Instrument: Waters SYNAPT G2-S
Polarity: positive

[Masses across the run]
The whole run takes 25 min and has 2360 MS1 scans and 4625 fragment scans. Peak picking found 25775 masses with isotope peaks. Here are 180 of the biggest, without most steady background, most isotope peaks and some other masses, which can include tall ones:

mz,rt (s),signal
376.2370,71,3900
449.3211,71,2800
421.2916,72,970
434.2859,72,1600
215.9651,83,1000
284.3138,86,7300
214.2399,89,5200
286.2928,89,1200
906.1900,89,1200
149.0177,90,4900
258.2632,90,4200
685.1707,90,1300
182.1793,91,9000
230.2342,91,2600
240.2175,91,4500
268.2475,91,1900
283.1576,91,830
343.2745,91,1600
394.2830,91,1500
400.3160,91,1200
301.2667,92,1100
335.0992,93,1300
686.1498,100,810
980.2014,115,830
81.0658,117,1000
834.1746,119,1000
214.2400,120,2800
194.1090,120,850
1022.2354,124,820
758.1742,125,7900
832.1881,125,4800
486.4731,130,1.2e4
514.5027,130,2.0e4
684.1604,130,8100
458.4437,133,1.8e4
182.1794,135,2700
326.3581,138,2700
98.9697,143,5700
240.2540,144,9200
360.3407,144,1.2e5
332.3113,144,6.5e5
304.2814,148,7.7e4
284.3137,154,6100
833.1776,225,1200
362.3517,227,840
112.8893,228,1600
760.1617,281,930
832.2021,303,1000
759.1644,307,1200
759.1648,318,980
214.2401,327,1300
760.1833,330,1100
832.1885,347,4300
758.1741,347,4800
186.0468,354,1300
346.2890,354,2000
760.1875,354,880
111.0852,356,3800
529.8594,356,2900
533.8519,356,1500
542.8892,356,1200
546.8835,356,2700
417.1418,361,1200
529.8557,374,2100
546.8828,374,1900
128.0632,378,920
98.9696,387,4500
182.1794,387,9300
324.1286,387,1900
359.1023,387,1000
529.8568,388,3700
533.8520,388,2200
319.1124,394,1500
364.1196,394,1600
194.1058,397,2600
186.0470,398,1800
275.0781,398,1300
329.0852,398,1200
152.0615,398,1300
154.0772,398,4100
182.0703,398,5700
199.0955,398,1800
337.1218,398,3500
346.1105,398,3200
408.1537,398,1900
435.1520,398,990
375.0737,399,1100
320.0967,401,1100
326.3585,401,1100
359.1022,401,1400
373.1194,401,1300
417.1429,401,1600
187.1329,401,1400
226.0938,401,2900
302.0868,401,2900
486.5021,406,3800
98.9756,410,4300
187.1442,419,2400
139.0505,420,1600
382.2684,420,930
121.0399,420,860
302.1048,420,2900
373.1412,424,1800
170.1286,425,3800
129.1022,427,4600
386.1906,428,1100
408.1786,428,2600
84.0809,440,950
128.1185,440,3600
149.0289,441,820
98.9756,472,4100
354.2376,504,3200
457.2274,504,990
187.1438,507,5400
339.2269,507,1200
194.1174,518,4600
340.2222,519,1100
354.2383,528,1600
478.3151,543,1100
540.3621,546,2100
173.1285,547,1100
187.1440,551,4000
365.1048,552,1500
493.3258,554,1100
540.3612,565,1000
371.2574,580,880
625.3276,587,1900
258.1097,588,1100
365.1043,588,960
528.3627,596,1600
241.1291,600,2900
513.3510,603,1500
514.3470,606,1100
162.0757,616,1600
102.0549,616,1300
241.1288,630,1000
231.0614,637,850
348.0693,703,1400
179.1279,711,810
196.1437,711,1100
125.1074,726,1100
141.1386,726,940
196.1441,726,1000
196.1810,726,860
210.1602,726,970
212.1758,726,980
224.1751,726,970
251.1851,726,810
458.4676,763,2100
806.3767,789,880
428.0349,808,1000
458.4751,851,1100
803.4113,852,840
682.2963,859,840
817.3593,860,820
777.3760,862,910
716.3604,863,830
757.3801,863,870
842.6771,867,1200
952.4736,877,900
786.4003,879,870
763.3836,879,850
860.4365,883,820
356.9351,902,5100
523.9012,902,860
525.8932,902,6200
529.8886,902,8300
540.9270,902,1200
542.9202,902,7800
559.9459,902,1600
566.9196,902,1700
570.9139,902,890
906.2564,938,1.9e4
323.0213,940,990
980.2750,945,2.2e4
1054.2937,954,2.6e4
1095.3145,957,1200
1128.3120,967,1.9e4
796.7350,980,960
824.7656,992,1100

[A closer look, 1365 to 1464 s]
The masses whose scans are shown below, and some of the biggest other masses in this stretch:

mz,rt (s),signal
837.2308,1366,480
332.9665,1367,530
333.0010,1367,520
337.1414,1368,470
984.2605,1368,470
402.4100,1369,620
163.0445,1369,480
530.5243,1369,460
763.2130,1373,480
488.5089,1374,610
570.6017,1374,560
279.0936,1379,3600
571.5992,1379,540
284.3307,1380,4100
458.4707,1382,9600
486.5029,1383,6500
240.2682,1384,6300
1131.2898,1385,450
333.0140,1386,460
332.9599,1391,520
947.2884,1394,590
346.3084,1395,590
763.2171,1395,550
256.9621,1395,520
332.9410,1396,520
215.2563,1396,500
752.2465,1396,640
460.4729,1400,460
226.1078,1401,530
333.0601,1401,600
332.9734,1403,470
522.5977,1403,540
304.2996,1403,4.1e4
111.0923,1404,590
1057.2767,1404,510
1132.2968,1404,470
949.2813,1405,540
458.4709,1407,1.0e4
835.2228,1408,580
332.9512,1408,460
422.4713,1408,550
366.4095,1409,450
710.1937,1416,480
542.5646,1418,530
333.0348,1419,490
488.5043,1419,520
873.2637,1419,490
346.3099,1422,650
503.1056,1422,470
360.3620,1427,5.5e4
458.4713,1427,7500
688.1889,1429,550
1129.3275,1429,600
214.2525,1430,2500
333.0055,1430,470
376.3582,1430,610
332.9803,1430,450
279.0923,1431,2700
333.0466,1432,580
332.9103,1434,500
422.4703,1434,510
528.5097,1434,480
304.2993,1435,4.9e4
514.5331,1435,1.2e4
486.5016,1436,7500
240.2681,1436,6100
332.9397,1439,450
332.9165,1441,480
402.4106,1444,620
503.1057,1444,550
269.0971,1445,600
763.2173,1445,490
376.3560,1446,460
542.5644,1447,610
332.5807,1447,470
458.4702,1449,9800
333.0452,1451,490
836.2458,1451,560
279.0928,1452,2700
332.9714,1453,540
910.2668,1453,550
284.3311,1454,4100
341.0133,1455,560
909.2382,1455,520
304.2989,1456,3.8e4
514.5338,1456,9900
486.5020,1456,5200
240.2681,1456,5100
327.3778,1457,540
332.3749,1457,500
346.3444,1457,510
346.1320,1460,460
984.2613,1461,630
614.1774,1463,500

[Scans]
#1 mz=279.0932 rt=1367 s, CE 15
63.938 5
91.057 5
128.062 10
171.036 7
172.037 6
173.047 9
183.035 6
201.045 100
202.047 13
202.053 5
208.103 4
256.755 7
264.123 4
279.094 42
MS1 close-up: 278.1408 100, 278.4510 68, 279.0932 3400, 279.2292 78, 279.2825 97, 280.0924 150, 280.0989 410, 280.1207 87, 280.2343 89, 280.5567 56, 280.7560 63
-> Tentatively Triphenylphosphine oxide, O=P(c1ccccc1)(c1ccccc1)c1ccccc1 (C18H15OP, [M+H]+). Confidence 0.58. Class: Benzene and substituted derivatives. A better scan would help confirm this.
Chance of each structure for C18H15OP [M+H]+:
  Triphenylphosphine oxide, O=P(c1ccccc1)(c1ccccc1)c1ccccc1: 0.58
  something else: 0.42
Peaks:
  201.045 C12H10OP+ (loss of C6H6)
  279.094 C18H16OP+ precursor

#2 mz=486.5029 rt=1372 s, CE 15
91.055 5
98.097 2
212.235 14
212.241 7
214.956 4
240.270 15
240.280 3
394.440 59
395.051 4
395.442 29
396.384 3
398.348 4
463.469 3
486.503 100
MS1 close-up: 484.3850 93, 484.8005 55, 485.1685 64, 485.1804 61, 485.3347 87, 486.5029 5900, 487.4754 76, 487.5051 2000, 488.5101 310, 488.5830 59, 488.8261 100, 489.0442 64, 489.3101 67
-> Best ion formula, uncertain: C34H64N+. This spectrum alone may not be enough to confirm it. Confidence 0.68.
Chance of each structure for C34H64N [M]+:
  benzyl-methyl-di(tridecyl)azanium, CCCCCCCCCCCCC[N+](C)(CCCCCCCCCCCCC)Cc1ccccc1: 0.13
  CCCCCCCCCCCCCC[N+](C)(CCCCCCCCCCCC)Cc1ccccc1 (in silico): 0.10
  something else: 0.77
Peaks:
  91.055 C7H7+
  98.097 C6H12N+
  212.235 C14H30N+
  240.270 C16H34N+
  394.440 C27H56N+ (loss of C7H8)
  486.503 C34H64N+ precursor

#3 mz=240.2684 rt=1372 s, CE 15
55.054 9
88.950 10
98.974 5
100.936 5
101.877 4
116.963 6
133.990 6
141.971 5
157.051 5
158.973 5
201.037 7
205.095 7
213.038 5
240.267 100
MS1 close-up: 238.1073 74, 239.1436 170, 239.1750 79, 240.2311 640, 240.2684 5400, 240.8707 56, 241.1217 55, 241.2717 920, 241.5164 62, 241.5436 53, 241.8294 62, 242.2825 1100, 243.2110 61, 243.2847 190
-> Composition C16H34N+; not identified further. Possibly formed in the source.

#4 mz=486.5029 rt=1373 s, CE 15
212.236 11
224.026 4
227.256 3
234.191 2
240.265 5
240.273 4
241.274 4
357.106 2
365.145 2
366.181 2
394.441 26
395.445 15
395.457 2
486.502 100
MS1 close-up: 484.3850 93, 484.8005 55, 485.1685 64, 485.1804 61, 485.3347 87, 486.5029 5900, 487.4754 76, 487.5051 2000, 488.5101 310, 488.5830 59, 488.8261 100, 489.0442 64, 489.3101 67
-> Best ion formula, uncertain: C34H64N+. Confidence 0.57. Class: Benzene and substituted derivatives.
Peaks:
  212.236 C14H30N+
  240.265 C16H34N+
  394.441 C27H56N+ (loss of C7H8)
  395.457 C28H59+ (loss of C6H5N)
  486.502 C34H64N+ precursor

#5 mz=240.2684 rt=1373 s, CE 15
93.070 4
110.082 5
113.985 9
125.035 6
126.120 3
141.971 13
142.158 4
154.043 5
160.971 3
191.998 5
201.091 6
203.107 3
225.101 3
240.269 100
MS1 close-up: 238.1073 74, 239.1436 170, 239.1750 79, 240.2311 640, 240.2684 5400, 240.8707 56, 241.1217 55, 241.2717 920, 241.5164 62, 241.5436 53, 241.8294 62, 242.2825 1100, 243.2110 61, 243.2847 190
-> Composition C16H34N+; not identified further. Possibly formed in the source.

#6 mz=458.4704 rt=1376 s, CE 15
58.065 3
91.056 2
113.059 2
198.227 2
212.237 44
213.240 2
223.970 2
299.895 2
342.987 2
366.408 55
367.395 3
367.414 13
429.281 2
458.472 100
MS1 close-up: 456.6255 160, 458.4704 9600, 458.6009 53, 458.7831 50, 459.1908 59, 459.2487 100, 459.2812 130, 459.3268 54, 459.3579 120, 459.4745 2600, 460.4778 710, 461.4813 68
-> Formula candidates: C32H60N+ 0.39. Fragments with one fitting formula: 58.065 C3H8N+.

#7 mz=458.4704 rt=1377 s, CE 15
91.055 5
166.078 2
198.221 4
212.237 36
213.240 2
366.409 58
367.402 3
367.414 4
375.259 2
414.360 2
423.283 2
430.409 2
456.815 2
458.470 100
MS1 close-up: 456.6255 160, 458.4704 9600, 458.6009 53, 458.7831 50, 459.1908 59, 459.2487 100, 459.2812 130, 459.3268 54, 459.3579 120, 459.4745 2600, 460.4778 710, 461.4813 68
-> Likely benzyl-didodecyl-methylazanium, CCCCCCCCCCCC[N+](C)(CCCCCCCCCCCC)Cc1ccccc1 or a close isomer (C32H60N, [M]+). Confidence 0.74. Class: Benzene and substituted derivatives.
Peaks:
  91.055 C7H7+
  198.221 C13H28N+
  212.237 C14H30N+
  366.409 C25H52N+ (loss of C7H8)
  458.470 C32H60N+ precursor

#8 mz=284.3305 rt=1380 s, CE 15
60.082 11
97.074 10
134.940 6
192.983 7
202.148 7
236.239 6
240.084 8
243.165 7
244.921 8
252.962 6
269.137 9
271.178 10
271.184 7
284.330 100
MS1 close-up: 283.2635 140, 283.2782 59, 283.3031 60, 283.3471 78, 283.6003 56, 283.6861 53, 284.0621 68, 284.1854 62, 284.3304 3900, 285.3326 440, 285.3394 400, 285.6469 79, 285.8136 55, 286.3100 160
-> Best ion formula, uncertain: C19H42N+.

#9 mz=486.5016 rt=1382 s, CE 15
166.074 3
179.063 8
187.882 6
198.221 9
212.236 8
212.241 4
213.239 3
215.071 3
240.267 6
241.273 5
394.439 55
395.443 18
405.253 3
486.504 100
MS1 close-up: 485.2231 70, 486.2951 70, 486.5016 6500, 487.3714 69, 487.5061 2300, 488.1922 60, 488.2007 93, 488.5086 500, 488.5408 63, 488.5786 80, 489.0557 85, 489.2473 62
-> Best ion formula, uncertain: C34H64N+. Confidence 0.59. Class: Benzene and substituted derivatives.
Peaks:
  198.221 C13H28N+
  212.236 C14H30N+
  240.267 C16H34N+
  394.439 C27H56N+ (loss of C7H8)
  486.504 C34H64N+ precursor

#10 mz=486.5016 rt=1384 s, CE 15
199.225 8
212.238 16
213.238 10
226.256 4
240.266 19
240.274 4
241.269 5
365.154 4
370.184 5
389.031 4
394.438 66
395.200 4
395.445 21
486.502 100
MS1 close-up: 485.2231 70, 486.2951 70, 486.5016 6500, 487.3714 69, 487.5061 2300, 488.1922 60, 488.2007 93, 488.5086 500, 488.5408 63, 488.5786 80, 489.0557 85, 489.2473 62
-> Best ion formula, uncertain: C34H64N+. This spectrum alone may not be enough to confirm it. Confidence 0.68.
Chance of each structure for C34H64N [M]+:
  benzyl-methyl-di(tridecyl)azanium, CCCCCCCCCCCCC[N+](C)(CCCCCCCCCCCCC)Cc1ccccc1: 0.13
  CCCCCCCCCCCCCC[N+](C)(CCCCCCCCCCCC)Cc1ccccc1 (in silico): 0.10
  something else: 0.77
Peaks:
  212.238 C14H30N+
  240.266 C16H34N+
  394.438 C27H56N+ (loss of C7H8)
  486.502 C34H64N+ precursor

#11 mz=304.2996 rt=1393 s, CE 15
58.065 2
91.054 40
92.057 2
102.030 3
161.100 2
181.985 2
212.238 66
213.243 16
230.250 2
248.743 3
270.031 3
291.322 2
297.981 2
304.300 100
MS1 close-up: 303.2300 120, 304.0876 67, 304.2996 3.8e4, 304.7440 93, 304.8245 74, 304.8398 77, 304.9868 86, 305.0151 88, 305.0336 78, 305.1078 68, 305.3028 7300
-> [M]+ of C21H38N: Benzododecinium, CCCCCCCCCCCC[N+](C)(C)Cc1ccccc1, or an isomer much like it. Confidence 0.92. Class: Benzene and substituted derivatives.
Chance of each structure for C21H38N [M]+:
  Benzododecinium, CCCCCCCCCCCC[N+](C)(C)Cc1ccccc1: 0.46
  something else: 0.54
Peaks:
  91.054 C7H7+
  212.238 C14H30N+ (loss of C7H8)
  304.300 C21H38N+ precursor

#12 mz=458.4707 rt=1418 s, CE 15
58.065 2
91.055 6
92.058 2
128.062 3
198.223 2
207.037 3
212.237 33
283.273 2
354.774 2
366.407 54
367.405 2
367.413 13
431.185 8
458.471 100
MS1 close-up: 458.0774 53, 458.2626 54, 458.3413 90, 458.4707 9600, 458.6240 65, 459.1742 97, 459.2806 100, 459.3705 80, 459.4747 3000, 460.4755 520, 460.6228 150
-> Likely benzyl-didodecyl-methylazanium, CCCCCCCCCCCC[N+](C)(CCCCCCCCCCCC)Cc1ccccc1 or a close isomer (C32H60N, [M]+). Confidence 0.71. Class: Benzene and substituted derivatives.
Peaks:
  91.055 C7H7+
  198.223 C13H28N+
  212.237 C14H30N+
  366.407 C25H52N+ (loss of C7H8)
  458.471 C32H60N+ precursor

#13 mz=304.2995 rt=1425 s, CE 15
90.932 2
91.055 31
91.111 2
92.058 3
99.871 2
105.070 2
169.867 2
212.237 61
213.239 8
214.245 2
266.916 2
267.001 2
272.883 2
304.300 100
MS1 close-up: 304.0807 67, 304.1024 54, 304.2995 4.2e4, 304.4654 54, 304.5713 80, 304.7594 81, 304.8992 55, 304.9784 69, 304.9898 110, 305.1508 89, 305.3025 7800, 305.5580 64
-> Likely Benzododecinium, CCCCCCCCCCCC[N+](C)(C)Cc1ccccc1 or a close isomer (C21H38N, [M]+). Confidence 0.88. Class: Benzene and substituted derivatives. A better scan would help confirm this.
Peaks:
  91.055 C7H7+
  212.237 C14H30N+ (loss of C7H8)
  304.300 C21H38N+ precursor

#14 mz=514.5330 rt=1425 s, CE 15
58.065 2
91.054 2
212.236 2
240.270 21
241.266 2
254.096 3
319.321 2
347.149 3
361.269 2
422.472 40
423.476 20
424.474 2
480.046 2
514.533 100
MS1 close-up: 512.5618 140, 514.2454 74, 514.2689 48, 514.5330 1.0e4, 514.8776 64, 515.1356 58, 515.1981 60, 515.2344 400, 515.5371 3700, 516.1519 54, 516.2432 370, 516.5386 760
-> Tentatively benzyl-methyl-di(tetradecyl)azanium, CCCCCCCCCCCCCC[N+](C)(CCCCCCCCCCCCCC)Cc1ccccc1 or a related isomer (C36H68N, [M]+). Confidence 0.51. Class: Benzene and substituted derivatives.
Chance of each structure for C36H68N [M]+:
  benzyl-methyl-di(tetradecyl)azanium, CCCCCCCCCCCCCC[N+](C)(CCCCCCCCCCCCCC)Cc1ccccc1: 0.37
  CCCCCCCCCCCCCCC[N+](C)(CCCCCCCCCCCCC)Cc1ccccc1 (in silico): 0.05
  something else: 0.58
Peaks:
  58.065 C3H8N+
  91.054 C7H7+
  212.236 C14H30N+
  240.270 C16H34N+
  422.472 C29H60N+ (loss of C7H8)
  514.533 C36H68N+ precursor

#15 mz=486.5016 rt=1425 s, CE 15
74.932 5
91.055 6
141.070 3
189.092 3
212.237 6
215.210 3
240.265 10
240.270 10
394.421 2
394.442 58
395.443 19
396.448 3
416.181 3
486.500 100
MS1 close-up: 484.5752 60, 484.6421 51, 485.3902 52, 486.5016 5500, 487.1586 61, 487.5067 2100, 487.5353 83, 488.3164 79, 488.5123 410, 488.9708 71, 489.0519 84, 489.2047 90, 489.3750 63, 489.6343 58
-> Likely formula C34H64N ([M]+, ion C34H64N+). Confidence 0.85. Class: Benzene and substituted derivatives.
Chance of each structure for C34H64N [M]+:
  benzyl-methyl-di(tridecyl)azanium, CCCCCCCCCCCCC[N+](C)(CCCCCCCCCCCCC)Cc1ccccc1: 0.20
  CCCCCCCCCCCCCC[N+](C)(CCCCCCCCCCCC)Cc1ccccc1 (in silico): 0.15
  something else: 0.65
Peaks:
  91.055 C7H7+
  212.237 C14H30N+
  240.265 C16H34N+
  240.270 C16H34N+
  394.442 C27H56N+ (loss of C7H8)
  486.500 C34H64N+ precursor

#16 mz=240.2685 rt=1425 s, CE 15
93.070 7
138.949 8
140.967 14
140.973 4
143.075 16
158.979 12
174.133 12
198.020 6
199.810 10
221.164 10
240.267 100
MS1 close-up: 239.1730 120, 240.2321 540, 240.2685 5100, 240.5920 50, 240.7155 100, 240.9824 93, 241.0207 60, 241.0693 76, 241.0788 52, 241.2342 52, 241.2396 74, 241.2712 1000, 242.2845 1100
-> Best ion formula, uncertain: C16H34N+. Possibly formed in the source.

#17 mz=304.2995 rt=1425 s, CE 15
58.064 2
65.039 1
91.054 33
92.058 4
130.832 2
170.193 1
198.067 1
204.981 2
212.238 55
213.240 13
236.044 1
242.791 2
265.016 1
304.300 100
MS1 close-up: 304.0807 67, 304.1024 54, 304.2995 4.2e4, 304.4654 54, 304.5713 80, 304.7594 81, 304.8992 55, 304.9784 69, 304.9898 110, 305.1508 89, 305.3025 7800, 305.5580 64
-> Likely Benzododecinium, CCCCCCCCCCCC[N+](C)(C)Cc1ccccc1 or a close isomer (C21H38N, [M]+). Confidence 0.88. Class: Benzene and substituted derivatives. A better scan would help confirm this.
Peaks:
  58.064 C3H8N+
  91.054 C7H7+
  212.238 C14H30N+ (loss of C7H8)
  304.300 C21H38N+ precursor

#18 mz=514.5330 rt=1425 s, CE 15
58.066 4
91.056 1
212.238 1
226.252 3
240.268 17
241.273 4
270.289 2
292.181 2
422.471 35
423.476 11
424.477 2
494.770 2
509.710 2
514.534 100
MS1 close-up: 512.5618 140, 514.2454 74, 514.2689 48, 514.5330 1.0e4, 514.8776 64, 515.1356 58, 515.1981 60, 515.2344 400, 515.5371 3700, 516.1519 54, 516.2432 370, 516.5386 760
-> Tentatively benzyl-methyl-di(tetradecyl)azanium, CCCCCCCCCCCCCC[N+](C)(CCCCCCCCCCCCCC)Cc1ccccc1 or a related isomer (C36H68N, [M]+). Confidence 0.51. Class: Benzene and substituted derivatives.
Chance of each structure for C36H68N [M]+:
  benzyl-methyl-di(tetradecyl)azanium, CCCCCCCCCCCCCC[N+](C)(CCCCCCCCCCCCCC)Cc1ccccc1: 0.37
  CCCCCCCCCCCCCCC[N+](C)(CCCCCCCCCCCCC)Cc1ccccc1 (in silico): 0.05
  something else: 0.58
Peaks:
  58.066 C3H8N+
  212.238 C14H30N+
  226.252 C15H32N+
  240.268 C16H34N+
  422.471 C29H60N+ (loss of C7H8)
  514.534 C36H68N+ precursor

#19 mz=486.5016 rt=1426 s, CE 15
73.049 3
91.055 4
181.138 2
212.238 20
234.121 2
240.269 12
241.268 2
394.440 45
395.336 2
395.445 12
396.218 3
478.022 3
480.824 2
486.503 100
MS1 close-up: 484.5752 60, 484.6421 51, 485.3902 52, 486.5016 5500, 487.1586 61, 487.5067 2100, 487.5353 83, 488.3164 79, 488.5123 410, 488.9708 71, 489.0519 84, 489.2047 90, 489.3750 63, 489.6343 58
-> Best ion formula, uncertain: C34H64N+. This spectrum alone may not be enough to confirm it. Confidence 0.63.
Chance of each structure for C34H64N [M]+:
  benzyl-methyl-di(tridecyl)azanium, CCCCCCCCCCCCC[N+](C)(CCCCCCCCCCCCC)Cc1ccccc1: 0.11
  CCCCCCCCCCCCCC[N+](C)(CCCCCCCCCCCC)Cc1ccccc1 (in silico): 0.08
  something else: 0.81
Peaks:
  91.055 C7H7+
  212.238 C14H30N+
  240.269 C16H34N+
  394.440 C27H56N+ (loss of C7H8)
  486.503 C34H64N+ precursor

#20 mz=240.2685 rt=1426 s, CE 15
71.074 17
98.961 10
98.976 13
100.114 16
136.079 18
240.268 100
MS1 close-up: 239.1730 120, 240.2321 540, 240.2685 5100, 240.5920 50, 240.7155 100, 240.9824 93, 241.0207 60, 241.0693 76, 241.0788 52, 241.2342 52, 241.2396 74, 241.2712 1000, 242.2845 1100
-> Best ion formula, uncertain: C16H34N+. Possibly formed in the source.

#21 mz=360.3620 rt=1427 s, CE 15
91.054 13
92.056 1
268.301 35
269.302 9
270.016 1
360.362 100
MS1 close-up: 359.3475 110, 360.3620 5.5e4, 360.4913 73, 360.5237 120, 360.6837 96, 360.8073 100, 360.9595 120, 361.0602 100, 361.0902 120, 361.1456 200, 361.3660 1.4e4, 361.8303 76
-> Likely Cetalkonium, CCCCCCCCCCCCCCCC[N+](C)(C)Cc1ccccc1 or a close isomer (C25H46N, [M]+). Confidence 0.80. Class: Benzene and substituted derivatives.
Peaks:
  91.054 C7H7+
  268.301 C18H38N+ (loss of C7H8)
  360.362 C25H46N+ precursor

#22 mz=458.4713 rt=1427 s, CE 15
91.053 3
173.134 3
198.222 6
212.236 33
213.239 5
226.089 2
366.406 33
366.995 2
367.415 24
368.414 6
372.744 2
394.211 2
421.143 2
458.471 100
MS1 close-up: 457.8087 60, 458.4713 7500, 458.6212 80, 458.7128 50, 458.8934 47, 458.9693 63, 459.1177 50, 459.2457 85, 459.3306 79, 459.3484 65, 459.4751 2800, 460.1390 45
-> Likely benzyl-didodecyl-methylazanium, CCCCCCCCCCCC[N+](C)(CCCCCCCCCCCC)Cc1ccccc1 or a close isomer (C32H60N, [M]+). Confidence 0.72. Class: Benzene and substituted derivatives.
Peaks:
  91.053 C7H7+
  173.134 C13H17+
  198.222 C13H28N+
  212.236 C14H30N+
  366.406 C25H52N+ (loss of C7H8)
  458.471 C32H60N+ precursor

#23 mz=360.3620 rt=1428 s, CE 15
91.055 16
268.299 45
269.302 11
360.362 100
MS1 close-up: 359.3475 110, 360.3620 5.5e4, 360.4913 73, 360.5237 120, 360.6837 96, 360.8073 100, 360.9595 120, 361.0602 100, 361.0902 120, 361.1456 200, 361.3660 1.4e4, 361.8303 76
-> Likely Cetalkonium, CCCCCCCCCCCCCCCC[N+](C)(C)Cc1ccccc1 or a close isomer (C25H46N, [M]+). Confidence 0.80. Class: Benzene and substituted derivatives.
Peaks:
  91.055 C7H7+
  268.299 C18H38N+ (loss of C7H8)
  360.362 C25H46N+ precursor

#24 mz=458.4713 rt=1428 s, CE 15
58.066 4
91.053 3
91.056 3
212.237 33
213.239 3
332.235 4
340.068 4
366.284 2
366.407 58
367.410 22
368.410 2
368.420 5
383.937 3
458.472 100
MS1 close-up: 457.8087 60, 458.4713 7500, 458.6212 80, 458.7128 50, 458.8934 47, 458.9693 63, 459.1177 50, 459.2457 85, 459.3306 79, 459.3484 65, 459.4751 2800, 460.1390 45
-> Likely formula C32H60N ([M]+, ion C32H60N+). Confidence 0.73. Class: Benzene and substituted derivatives. A better scan would help confirm this.
Chance of each structure for C32H60N [M]+:
  benzyl-didodecyl-methylazanium, CCCCCCCCCCCC[N+](C)(CCCCCCCCCCCC)Cc1ccccc1: 0.28
  benzyl-dimethyl-tricosylazanium, CCCCCCCCCCCCCCCCCCCCCCC[N+](C)(C)Cc1ccccc1: 0.14
  something else: 0.58
Peaks:
  58.066 C3H8N+
  91.053 C7H7+
  212.237 C14H30N+
  366.407 C25H52N+ (loss of C7H8)
  368.420 C25H54N+ (loss of C7H6)
  458.472 C32H60N+ precursor

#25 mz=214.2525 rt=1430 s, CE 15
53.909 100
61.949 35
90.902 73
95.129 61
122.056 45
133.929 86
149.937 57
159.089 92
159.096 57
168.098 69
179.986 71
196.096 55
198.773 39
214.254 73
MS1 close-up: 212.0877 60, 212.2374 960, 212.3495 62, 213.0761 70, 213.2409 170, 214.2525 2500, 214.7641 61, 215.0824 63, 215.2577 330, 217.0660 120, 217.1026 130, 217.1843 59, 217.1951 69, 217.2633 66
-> Best ion formula, uncertain: C14H32N+. Much of the strong signal is not assigned to this ion.

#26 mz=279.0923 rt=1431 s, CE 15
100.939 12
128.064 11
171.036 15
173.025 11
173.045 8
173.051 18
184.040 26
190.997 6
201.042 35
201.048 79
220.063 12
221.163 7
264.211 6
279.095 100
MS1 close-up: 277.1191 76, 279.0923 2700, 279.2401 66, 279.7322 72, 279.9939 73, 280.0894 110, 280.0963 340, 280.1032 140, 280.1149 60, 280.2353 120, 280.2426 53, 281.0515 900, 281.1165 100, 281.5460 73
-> Composition C18H16OP+; not identified further. A better scan would help confirm this.

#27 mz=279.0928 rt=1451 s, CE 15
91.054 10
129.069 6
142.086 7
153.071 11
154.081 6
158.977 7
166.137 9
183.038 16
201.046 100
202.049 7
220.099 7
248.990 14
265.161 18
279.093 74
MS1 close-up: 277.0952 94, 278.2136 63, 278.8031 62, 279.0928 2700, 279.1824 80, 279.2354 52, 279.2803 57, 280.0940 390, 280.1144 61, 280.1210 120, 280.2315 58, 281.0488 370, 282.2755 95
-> Tentatively Triphenylphosphine oxide, O=P(c1ccccc1)(c1ccccc1)c1ccccc1 (C18H15OP, [M+H]+). Confidence 0.62. Class: Benzene and substituted derivatives.
Chance of each structure for C18H15OP [M+H]+:
  Triphenylphosphine oxide, O=P(c1ccccc1)(c1ccccc1)c1ccccc1: 0.62
  something else: 0.38
Peaks:
  201.046 C12H10OP+ (loss of C6H6)
  279.093 C18H16OP+ precursor

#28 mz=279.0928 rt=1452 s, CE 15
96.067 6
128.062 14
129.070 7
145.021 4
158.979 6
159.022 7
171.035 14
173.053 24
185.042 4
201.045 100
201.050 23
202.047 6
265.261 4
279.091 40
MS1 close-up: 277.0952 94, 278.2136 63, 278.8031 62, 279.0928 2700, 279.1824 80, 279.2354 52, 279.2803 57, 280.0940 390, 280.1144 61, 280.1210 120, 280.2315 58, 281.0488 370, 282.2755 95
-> Tentatively Triphenylphosphine oxide, O=P(c1ccccc1)(c1ccccc1)c1ccccc1 (C18H15OP, [M+H]+). Confidence 0.58. Class: Benzene and substituted derivatives. A better scan would help confirm this.
Chance of each structure for C18H15OP [M+H]+:
  Triphenylphosphine oxide, O=P(c1ccccc1)(c1ccccc1)c1ccccc1: 0.58
  something else: 0.42
Peaks:
  201.045 C12H10OP+ (loss of C6H6)
  279.091 C18H16OP+ precursor

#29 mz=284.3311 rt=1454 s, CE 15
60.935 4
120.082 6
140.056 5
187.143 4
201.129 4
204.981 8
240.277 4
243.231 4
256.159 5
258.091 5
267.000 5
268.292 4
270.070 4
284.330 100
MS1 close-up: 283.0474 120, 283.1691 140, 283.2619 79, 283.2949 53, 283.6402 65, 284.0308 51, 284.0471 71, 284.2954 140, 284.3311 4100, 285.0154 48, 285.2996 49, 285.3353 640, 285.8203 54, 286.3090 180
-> No confident match or formula.

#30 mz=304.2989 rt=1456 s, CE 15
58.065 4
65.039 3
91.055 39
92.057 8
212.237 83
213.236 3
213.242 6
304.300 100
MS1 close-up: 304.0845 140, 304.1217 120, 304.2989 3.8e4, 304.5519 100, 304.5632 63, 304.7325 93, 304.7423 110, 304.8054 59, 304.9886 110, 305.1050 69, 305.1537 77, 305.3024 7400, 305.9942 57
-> Tentatively Benzododecinium, CCCCCCCCCCCC[N+](C)(C)Cc1ccccc1 or a related isomer (C21H38N, [M]+). Confidence 0.64. Class: Benzene and substituted derivatives.
Peaks:
  58.065 C3H8N+
  91.055 C7H7+
  212.237 C14H30N+ (loss of C7H8)
  304.300 C21H38N+ precursor

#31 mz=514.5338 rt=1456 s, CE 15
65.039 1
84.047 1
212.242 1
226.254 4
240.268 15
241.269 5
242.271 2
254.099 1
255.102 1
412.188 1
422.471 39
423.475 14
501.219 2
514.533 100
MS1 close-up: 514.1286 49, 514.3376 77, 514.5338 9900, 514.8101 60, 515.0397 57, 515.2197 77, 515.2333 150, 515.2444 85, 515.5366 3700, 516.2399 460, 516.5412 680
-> Tentatively benzyl-methyl-di(tetradecyl)azanium, CCCCCCCCCCCCCC[N+](C)(CCCCCCCCCCCCCC)Cc1ccccc1 or a related isomer (C36H68N, [M]+). Confidence 0.51. Class: Benzene and substituted derivatives.
Chance of each structure for C36H68N [M]+:
  benzyl-methyl-di(tetradecyl)azanium, CCCCCCCCCCCCCC[N+](C)(CCCCCCCCCCCCCC)Cc1ccccc1: 0.37
  CCCCCCCCCCCCCCC[N+](C)(CCCCCCCCCCCCC)Cc1ccccc1 (in silico): 0.05
  something else: 0.58
Peaks:
  226.254 C15H32N+
  240.268 C16H34N+
  422.471 C29H60N+ (loss of C7H8)
  514.533 C36H68N+ precursor

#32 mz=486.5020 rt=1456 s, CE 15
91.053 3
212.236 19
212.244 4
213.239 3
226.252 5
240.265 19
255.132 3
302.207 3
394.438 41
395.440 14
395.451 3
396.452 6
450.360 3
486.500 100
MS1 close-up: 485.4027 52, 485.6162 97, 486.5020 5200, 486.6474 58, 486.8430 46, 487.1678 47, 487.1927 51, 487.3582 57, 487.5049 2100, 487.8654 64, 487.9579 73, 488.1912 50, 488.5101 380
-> Likely formula C34H64N ([M]+, ion C34H64N+). Confidence 0.90. Class: Benzene and substituted derivatives.
Chance of each structure for C34H64N [M]+:
  CCCCCCCCCCCCCC[N+](C)(CCCCCCCCCCCC)Cc1ccccc1 (in silico): 0.17
  benzyl-methyl-di(tridecyl)azanium, CCCCCCCCCCCCC[N+](C)(CCCCCCCCCCCCC)Cc1ccccc1: 0.06
  something else: 0.77
Peaks:
  91.053 C7H7+
  212.236 C14H30N+
  226.252 C15H32N+
  240.265 C16H34N+
  394.438 C27H56N+ (loss of C7H8)
  396.452 C27H58N+ (loss of C7H6)
  486.500 C34H64N+ precursor

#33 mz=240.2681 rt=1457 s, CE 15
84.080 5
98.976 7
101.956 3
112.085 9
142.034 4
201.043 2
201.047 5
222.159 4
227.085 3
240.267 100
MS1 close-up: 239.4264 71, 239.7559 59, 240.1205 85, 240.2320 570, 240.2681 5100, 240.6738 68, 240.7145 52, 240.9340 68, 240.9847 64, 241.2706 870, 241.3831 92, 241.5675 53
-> Composition C16H34N+; not identified further. Possibly formed in the source.

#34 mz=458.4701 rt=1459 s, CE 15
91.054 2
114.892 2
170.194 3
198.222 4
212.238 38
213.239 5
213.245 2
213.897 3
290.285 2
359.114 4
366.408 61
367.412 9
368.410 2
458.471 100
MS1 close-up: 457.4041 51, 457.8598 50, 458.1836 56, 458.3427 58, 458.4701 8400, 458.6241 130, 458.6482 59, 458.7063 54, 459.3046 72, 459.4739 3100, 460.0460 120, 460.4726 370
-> Likely benzyl-didodecyl-methylazanium, CCCCCCCCCCCC[N+](C)(CCCCCCCCCCCC)Cc1ccccc1 or a close isomer (C32H60N, [M]+). Confidence 0.74. Class: Benzene and substituted derivatives.
Peaks:
  91.054 C7H7+
  198.222 C13H28N+
  212.238 C14H30N+
  366.408 C25H52N+ (loss of C7H8)
  458.471 C32H60N+ precursor

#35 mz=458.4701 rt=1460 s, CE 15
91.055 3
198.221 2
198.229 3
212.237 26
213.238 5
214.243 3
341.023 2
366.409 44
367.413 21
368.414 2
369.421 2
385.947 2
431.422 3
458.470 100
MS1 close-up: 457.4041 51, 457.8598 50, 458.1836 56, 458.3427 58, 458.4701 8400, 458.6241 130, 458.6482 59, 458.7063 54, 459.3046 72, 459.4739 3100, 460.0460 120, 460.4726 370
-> Likely benzyl-didodecyl-methylazanium, CCCCCCCCCCCC[N+](C)(CCCCCCCCCCCC)Cc1ccccc1 or a close isomer (C32H60N, [M]+). Confidence 0.73. Class: Benzene and substituted derivatives.
Peaks:
  91.055 C7H7+
  198.221 C13H28N+
  212.237 C14H30N+
  366.409 C25H52N+ (loss of C7H8)
  458.470 C32H60N+ precursor

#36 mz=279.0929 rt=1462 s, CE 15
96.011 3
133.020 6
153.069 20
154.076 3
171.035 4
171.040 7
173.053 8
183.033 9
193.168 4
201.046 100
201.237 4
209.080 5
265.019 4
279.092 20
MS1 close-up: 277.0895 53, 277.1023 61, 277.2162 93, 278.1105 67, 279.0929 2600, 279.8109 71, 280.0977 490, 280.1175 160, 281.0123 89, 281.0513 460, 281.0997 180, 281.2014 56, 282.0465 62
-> Tentatively Triphenylphosphine oxide, O=P(c1ccccc1)(c1ccccc1)c1ccccc1 (C18H15OP, [M+H]+). Confidence 0.62. Class: Benzene and substituted derivatives.
Chance of each structure for C18H15OP [M+H]+:
  Triphenylphosphine oxide, O=P(c1ccccc1)(c1ccccc1)c1ccccc1: 0.62
  something else: 0.38
Peaks:
  201.046 C12H10OP+ (loss of C6H6)
  279.092 C18H16OP+ precursor

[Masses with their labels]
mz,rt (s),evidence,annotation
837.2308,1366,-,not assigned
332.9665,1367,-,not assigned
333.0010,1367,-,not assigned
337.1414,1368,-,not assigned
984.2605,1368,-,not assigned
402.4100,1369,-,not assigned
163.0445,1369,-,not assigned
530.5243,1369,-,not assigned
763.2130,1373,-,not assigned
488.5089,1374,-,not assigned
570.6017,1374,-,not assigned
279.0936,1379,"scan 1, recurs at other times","tentatively Triphenylphosphine oxide, C18H15OP [M+H]+, usually a lab contaminant (perhaps background, or a peak's tail)"
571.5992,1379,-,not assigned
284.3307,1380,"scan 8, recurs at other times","tentatively C19H42N+ (perhaps background, or a peak's tail)"
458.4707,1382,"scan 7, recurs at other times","likely benzyl-didodecyl-methylazanium or an isomer, C32H60N [M]+, usually a lab contaminant (perhaps background, or a peak's tail)"
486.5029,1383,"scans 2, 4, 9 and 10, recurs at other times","tentatively C34H64N+ (perhaps background, or a peak's tail)"
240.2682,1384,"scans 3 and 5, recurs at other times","probably C16H34N+ (perhaps background, or a peak's tail)"
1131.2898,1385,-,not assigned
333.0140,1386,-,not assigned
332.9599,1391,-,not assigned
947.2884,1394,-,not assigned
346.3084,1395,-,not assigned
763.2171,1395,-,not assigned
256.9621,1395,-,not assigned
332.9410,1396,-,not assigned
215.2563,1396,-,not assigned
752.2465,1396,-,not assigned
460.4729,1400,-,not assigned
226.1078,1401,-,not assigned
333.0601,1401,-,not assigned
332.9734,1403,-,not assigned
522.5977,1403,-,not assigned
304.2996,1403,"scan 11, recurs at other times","Benzododecinium or an isomer, C21H38N [M]+, usually a lab contaminant (perhaps background, or a peak's tail)"
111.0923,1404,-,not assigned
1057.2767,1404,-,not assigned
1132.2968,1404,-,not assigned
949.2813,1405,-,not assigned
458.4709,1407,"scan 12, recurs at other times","likely benzyl-didodecyl-methylazanium or an isomer, C32H60N [M]+, usually a lab contaminant (perhaps background, or a peak's tail)"
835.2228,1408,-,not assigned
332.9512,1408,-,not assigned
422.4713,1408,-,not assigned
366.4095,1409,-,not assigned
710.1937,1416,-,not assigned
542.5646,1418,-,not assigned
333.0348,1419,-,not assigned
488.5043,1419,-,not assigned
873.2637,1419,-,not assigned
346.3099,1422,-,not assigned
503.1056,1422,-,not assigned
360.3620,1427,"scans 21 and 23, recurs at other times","likely Cetalkonium or an isomer, C25H46N [M]+, usually a lab contaminant (perhaps background, or a peak's tail)"
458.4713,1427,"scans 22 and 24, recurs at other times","likely benzyl-didodecyl-methylazanium or an isomer, C32H60N [M]+, usually a lab contaminant (perhaps background, or a peak's tail)"
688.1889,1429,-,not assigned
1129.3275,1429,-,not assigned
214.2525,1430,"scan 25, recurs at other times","tentatively C14H32N+ (the spectrum may be mixed) (perhaps background, or a peak's tail)"
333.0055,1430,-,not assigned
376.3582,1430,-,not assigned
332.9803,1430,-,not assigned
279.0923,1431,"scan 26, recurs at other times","probably C18H16OP+ (perhaps background, or a peak's tail)"
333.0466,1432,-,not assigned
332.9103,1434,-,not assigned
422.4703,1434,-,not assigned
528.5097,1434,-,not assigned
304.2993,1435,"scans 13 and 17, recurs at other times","likely Benzododecinium or an isomer, C21H38N [M]+, usually a lab contaminant (perhaps background, or a peak's tail)"
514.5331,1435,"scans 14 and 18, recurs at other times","tentatively benzyl-methyl-di(tetradecyl)azanium or an isomer, C36H68N [M]+, usually a lab contaminant (perhaps background, or a peak's tail)"
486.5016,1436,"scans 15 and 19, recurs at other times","probably C34H64N [M]+ (perhaps background, or a peak's tail)"
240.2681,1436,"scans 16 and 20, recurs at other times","tentatively C16H34N+ (perhaps background, or a peak's tail)"
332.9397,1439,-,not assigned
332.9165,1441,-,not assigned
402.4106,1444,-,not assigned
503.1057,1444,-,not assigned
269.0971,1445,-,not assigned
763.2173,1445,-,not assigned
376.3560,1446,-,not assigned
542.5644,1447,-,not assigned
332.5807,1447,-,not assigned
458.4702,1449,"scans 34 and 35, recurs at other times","likely benzyl-didodecyl-methylazanium or an isomer, C32H60N [M]+, usually a lab contaminant (perhaps background, or a peak's tail)"
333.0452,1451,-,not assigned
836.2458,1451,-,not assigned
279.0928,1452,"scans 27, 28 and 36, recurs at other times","tentatively Triphenylphosphine oxide, C18H15OP [M+H]+, usually a lab contaminant (perhaps background, or a peak's tail)"
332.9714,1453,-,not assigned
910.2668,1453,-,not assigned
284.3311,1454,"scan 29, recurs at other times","not assigned (perhaps background, or a peak's tail)"
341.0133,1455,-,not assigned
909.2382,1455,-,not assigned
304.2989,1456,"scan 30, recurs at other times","tentatively Benzododecinium or an isomer, C21H38N [M]+, usually a lab contaminant (perhaps background, or a peak's tail)"
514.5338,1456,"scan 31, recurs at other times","tentatively benzyl-methyl-di(tetradecyl)azanium or an isomer, C36H68N [M]+, usually a lab contaminant (perhaps background, or a peak's tail)"
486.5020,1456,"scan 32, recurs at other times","probably C34H64N [M]+ (perhaps background, or a peak's tail)"
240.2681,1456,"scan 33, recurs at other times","probably C16H34N+ (perhaps background, or a peak's tail)"
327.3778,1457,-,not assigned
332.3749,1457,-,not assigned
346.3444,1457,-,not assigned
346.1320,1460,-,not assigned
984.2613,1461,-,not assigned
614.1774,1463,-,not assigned